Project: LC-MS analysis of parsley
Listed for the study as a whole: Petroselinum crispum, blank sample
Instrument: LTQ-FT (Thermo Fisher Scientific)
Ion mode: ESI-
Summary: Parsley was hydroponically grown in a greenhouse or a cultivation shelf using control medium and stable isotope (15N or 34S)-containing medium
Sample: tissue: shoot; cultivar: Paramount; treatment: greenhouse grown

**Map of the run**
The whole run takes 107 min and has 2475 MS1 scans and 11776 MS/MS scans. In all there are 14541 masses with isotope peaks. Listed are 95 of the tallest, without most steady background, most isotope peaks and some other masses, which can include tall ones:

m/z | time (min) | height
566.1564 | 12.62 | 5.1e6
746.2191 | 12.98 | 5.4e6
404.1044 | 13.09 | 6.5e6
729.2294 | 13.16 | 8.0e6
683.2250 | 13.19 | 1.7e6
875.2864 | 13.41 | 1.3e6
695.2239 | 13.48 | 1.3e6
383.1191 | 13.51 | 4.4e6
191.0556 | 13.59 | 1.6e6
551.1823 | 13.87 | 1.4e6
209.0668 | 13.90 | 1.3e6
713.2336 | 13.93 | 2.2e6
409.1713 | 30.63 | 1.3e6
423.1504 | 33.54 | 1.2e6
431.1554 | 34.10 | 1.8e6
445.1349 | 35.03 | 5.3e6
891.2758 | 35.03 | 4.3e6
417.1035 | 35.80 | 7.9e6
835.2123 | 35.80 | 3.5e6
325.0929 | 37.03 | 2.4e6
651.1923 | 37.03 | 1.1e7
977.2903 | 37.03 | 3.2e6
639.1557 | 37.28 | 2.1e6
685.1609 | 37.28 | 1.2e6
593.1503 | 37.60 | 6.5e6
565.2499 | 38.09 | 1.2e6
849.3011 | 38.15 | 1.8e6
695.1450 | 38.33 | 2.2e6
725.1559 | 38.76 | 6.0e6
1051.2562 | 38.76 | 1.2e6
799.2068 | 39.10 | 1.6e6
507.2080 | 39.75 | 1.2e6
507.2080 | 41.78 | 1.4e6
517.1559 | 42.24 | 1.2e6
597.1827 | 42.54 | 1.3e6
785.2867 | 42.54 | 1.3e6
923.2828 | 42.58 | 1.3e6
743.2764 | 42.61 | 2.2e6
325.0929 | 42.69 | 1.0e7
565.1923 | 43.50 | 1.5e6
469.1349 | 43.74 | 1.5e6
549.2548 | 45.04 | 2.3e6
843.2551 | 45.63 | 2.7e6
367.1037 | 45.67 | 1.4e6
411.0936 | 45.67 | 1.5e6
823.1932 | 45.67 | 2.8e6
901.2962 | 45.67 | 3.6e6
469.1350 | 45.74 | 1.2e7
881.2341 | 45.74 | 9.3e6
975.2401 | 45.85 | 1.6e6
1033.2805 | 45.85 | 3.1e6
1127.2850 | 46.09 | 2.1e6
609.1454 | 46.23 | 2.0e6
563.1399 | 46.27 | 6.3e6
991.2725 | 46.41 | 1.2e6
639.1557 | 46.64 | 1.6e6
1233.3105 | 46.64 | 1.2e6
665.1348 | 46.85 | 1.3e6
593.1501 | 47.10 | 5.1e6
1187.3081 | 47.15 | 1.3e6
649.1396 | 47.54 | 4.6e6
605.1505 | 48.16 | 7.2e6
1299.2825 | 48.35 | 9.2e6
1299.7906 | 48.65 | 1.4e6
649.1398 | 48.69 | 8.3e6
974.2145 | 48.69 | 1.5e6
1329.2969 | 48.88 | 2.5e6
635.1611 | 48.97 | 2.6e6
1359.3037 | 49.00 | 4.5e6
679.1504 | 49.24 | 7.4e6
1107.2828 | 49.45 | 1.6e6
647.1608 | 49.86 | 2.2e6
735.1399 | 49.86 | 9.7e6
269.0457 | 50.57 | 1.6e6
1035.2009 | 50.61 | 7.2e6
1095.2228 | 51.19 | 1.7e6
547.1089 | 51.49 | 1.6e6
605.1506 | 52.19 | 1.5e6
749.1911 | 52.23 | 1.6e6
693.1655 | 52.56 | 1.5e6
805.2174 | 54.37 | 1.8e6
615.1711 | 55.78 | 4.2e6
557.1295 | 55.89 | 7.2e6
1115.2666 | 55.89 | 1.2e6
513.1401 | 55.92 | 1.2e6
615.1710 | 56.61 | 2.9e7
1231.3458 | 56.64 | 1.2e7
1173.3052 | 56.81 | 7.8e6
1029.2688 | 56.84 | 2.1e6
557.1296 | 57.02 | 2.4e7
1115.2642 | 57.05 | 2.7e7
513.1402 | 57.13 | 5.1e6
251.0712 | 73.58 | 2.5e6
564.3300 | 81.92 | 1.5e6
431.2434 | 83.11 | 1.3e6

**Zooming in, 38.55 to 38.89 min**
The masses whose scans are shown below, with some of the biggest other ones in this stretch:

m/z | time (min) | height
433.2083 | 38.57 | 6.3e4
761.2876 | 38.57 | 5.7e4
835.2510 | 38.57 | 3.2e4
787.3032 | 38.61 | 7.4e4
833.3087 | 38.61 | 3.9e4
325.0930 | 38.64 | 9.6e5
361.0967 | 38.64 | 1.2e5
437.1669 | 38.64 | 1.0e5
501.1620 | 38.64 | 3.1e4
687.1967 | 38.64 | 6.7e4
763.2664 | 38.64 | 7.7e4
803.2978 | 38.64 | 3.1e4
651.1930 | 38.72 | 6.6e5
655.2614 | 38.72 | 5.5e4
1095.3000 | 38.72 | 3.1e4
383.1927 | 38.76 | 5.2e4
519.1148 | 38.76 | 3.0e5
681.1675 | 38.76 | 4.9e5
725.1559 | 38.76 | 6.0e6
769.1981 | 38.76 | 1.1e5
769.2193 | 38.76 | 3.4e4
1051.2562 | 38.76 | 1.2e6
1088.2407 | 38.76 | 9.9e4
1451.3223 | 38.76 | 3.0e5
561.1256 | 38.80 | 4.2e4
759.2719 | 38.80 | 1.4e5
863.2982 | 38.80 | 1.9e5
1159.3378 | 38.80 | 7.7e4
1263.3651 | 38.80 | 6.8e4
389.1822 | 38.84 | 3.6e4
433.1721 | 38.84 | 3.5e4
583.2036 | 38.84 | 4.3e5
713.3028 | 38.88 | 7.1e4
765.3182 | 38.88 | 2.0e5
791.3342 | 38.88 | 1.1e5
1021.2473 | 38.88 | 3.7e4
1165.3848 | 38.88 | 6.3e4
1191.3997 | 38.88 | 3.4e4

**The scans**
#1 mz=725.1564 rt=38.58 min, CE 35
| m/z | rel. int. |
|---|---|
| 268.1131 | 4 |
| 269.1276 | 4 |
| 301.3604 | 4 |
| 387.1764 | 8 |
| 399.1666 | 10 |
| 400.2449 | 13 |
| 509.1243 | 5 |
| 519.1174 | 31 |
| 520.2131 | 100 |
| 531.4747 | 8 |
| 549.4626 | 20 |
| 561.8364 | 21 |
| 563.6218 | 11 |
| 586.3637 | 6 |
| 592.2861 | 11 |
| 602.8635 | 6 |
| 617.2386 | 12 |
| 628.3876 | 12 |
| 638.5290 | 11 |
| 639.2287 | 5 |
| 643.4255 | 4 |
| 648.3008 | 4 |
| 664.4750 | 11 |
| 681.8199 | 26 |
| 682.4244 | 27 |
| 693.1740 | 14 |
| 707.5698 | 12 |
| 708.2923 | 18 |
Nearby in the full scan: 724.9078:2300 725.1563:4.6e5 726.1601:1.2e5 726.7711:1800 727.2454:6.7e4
Best ion formula, uncertain: C31H33O20-. Some main peaks are unassigned, so the spectrum may be mixed.

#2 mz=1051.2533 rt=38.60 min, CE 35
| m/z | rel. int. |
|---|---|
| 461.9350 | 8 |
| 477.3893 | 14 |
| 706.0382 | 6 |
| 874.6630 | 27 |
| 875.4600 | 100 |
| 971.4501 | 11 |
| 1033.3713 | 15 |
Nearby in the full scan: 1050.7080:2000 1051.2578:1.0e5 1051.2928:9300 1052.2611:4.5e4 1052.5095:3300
Best ion formula, uncertain: C46H51O28-. This scan alone may not settle the call. Some main peaks are unassigned, so the spectrum may be mixed.

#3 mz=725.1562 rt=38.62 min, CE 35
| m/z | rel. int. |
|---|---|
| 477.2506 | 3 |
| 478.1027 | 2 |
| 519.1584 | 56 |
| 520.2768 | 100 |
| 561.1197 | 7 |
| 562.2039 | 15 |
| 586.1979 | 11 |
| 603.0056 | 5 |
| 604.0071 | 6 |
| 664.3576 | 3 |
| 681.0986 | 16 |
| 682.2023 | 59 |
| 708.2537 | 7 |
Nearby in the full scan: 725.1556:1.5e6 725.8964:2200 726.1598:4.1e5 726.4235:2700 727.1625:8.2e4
Best ion formula, uncertain: C31H33O20-. This scan alone may not settle the call. Some main peaks are unassigned, so the spectrum may be mixed.

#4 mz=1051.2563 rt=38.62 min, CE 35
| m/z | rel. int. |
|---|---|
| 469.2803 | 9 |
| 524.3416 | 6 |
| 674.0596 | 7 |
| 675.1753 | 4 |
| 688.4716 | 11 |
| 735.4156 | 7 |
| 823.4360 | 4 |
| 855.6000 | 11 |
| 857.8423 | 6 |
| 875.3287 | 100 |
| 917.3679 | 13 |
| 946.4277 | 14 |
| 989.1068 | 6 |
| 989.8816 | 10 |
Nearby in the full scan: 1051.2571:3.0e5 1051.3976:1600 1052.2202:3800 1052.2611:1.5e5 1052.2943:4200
Best ion formula, uncertain: C46H51O28-. This scan alone may not settle the call. Some main peaks are unassigned, so the spectrum may be mixed.

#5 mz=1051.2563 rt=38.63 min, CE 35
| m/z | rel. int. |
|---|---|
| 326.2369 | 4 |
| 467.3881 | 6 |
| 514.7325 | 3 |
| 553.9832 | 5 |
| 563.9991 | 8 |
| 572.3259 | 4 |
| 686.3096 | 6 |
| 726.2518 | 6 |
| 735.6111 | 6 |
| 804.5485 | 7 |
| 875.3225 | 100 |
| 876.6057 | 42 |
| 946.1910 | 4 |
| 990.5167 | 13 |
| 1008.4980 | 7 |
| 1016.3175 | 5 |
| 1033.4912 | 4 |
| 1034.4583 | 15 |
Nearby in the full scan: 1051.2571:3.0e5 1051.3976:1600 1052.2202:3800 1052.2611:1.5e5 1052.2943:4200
Best ion formula, uncertain: C46H51O28-. This scan alone may not settle the call. Some main peaks are unassigned, so the spectrum may be mixed.

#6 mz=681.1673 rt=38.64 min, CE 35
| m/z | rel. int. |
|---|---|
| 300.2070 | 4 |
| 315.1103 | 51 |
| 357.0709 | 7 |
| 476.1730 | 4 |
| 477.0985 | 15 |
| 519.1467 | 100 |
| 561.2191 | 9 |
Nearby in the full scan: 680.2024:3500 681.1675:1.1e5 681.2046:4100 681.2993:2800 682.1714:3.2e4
Best ion formula, uncertain: C30H33O18-. This scan alone may not settle the call.

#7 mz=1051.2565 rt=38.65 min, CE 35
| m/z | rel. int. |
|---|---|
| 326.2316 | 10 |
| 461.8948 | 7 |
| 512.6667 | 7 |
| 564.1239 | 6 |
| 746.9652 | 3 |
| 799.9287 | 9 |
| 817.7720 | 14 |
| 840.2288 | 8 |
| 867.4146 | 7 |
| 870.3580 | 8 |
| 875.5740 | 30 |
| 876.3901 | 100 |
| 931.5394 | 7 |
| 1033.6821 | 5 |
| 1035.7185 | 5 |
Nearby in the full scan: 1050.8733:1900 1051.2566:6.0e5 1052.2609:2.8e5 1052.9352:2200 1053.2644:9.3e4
Best ion formula, uncertain: C46H51O28-. This scan alone may not settle the call. Some main peaks are unassigned, so the spectrum may be mixed.

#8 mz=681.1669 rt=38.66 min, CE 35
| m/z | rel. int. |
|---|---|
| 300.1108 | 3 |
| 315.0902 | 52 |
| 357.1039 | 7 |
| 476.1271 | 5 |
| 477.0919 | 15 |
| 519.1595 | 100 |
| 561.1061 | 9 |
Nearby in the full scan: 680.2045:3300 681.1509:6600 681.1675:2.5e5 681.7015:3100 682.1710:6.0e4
Best ion formula, uncertain: C30H33O18-. This scan alone may not settle the call.

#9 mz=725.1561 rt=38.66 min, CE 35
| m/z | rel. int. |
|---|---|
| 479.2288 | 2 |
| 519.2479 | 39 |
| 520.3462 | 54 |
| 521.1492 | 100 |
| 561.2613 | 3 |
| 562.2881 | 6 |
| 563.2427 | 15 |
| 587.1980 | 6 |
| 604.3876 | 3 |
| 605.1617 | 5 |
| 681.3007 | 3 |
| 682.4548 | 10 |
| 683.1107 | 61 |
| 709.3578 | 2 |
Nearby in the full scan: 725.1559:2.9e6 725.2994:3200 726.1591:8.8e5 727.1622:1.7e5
Best ion formula, uncertain: C31H33O20-. This scan alone may not settle the call.

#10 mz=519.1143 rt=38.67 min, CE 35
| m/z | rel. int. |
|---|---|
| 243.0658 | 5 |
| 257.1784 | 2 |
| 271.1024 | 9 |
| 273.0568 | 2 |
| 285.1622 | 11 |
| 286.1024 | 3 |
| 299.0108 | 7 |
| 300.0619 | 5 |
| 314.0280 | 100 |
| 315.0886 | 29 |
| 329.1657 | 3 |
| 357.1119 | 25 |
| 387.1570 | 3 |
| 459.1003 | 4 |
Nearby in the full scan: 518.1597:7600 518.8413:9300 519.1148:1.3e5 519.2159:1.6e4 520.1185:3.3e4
Best ion formula, uncertain: C24H23O13-. This scan alone may not settle the call.
Peak assignments:
315.0886: C17H15O6-
314.0280: C12H10O10-•
243.0658: C14H11O4-

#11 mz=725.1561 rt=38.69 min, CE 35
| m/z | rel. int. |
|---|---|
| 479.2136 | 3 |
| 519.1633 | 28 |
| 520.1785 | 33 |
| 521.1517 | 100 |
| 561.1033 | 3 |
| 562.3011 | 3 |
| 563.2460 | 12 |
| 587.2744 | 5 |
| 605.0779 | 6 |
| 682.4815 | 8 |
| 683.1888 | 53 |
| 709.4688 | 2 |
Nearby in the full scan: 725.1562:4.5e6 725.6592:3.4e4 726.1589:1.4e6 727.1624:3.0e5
Best ion formula, uncertain: C31H33O20-. This scan alone may not settle the call.

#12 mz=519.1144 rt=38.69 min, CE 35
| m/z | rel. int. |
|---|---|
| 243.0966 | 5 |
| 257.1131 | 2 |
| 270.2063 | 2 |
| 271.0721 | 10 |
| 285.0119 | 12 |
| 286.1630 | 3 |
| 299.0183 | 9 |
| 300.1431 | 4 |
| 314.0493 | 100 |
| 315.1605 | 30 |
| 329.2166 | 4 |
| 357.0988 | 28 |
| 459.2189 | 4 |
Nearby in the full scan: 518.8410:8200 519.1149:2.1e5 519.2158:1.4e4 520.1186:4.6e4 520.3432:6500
Best ion formula, uncertain: C24H23O13-.
Peak assignments:
357.0988: C19H17O7- (loss of C5H6O6)
Chance of each structure for C24H24O13 [M-H]-:
isorhamnetin 3-(2''-acetylglucoside), COc1cc(-c2oc3cc(O)cc(O)c3c(=O)c2OC2OC(CO)C(O)C(O)C2OC(C)=O)ccc1O 10%
COc1cc(-c2oc3cc(O)cc(O)c3c(=O)c2OC2OC(CO)C(O)C(OC(C)=O)C2O)ccc1O 5%
not listed 85%

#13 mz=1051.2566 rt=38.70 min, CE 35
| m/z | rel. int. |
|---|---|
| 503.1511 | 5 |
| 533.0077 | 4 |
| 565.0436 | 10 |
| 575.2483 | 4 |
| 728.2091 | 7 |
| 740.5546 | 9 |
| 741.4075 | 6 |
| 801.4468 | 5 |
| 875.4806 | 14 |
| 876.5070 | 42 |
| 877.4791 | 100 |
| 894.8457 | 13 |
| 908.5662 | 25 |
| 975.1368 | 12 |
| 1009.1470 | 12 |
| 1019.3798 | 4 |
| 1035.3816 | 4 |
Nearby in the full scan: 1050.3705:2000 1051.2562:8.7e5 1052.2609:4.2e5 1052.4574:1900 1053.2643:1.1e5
Best ion formula, uncertain: C46H51O28-. This scan alone may not settle the call. Some main peaks are unassigned, so the spectrum may be mixed.

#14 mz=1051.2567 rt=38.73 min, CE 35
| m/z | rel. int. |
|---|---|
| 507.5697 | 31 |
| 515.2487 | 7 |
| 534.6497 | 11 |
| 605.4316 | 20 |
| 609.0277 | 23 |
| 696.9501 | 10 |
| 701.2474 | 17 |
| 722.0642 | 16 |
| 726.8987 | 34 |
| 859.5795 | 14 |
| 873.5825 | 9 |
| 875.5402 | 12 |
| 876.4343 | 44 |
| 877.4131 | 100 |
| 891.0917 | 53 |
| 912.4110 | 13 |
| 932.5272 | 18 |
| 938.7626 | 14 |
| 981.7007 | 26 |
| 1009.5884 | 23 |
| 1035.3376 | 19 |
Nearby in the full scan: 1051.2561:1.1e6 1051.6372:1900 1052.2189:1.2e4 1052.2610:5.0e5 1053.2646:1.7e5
Best ion formula, uncertain: C46H51O28-. This scan alone may not settle the call. Some main peaks are unassigned, so the spectrum may be mixed.

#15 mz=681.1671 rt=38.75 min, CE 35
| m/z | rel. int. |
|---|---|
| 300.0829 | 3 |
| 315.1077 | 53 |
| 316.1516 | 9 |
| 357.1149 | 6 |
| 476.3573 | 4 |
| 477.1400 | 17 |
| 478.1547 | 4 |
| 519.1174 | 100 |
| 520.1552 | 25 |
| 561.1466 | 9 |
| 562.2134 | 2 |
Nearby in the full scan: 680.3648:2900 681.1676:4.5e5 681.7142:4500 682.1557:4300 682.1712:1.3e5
Best ion formula, uncertain: C30H33O18-.

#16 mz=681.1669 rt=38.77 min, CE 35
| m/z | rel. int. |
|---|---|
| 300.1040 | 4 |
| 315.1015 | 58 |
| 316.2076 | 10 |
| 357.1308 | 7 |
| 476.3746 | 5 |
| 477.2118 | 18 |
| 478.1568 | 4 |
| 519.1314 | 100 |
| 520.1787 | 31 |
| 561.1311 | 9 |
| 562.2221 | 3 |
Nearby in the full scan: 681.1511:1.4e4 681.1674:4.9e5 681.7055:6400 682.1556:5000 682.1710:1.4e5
Best ion formula, uncertain: C30H33O18-.
Peak assignments:
519.1314: C28H23O10-
315.1015: C21H15O3-

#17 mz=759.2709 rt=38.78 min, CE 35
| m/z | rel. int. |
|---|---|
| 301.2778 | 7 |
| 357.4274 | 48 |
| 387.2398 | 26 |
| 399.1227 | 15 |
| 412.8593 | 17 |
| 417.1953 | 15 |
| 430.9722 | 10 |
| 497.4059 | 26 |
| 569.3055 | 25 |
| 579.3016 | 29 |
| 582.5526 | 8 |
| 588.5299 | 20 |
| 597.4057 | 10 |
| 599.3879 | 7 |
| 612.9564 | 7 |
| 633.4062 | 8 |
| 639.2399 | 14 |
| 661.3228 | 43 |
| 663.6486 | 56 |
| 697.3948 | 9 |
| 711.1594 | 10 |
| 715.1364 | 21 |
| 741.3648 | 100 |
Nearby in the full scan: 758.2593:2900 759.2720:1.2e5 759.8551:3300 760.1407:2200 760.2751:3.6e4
Best ion formula, uncertain: C34H47O19-. This scan alone may not settle the call. Some main peaks are unassigned, so the spectrum may be mixed.

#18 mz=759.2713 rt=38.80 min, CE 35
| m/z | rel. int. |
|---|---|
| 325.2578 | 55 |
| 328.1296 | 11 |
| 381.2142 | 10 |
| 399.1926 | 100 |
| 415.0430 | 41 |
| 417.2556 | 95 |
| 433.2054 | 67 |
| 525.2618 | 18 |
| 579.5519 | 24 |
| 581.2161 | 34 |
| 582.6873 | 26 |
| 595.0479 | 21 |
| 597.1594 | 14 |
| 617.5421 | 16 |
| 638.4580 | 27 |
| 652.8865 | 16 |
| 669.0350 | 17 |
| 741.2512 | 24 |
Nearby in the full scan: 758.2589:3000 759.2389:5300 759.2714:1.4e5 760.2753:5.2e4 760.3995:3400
Best ion formula, uncertain: C34H47O19-. This scan alone may not settle the call. Some main peaks are unassigned, so the spectrum may be mixed.

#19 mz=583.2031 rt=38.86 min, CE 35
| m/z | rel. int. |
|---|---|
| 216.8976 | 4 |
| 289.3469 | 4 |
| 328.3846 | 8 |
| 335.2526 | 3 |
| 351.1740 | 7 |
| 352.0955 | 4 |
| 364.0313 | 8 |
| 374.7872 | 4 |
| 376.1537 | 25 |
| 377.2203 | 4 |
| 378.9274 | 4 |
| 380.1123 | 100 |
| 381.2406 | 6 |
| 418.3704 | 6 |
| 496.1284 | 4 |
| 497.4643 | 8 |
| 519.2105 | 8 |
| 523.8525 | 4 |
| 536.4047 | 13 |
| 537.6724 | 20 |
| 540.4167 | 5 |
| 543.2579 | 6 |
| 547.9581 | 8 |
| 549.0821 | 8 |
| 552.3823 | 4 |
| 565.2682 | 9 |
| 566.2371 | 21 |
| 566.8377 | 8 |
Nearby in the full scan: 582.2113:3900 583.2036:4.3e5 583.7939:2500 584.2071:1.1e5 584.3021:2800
Best ion formula, uncertain: C27H35O14-.
Peak assignments:
380.1123: C18H20O9-•
376.1537: C20H24O7-•
351.1740: C26H23O-

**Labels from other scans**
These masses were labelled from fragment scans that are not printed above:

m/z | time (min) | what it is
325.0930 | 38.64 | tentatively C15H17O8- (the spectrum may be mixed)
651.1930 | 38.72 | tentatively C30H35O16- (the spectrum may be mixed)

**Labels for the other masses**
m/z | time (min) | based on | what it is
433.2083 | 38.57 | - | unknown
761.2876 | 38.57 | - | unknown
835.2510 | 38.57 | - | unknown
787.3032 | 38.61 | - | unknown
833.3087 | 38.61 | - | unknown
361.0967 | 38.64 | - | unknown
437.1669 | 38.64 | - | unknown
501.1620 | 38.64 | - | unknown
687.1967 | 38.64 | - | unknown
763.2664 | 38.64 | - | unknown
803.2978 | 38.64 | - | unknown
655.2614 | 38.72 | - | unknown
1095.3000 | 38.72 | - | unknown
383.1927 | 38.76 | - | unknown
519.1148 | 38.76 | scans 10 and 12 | tentatively C24H23O13-
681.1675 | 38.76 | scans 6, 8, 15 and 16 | tentatively C30H33O18-
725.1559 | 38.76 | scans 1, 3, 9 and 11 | tentatively C31H33O20- (the spectrum may be mixed)
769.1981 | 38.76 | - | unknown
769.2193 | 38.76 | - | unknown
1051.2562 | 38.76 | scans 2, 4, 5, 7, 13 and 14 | tentatively C46H51O28- (the spectrum may be mixed)
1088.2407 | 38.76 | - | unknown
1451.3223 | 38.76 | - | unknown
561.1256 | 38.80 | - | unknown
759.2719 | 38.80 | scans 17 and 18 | tentatively C34H47O19- (the spectrum may be mixed)
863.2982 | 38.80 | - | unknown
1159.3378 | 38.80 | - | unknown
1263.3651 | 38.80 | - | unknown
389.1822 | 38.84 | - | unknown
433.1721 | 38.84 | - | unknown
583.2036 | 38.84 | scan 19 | tentatively C27H35O14-
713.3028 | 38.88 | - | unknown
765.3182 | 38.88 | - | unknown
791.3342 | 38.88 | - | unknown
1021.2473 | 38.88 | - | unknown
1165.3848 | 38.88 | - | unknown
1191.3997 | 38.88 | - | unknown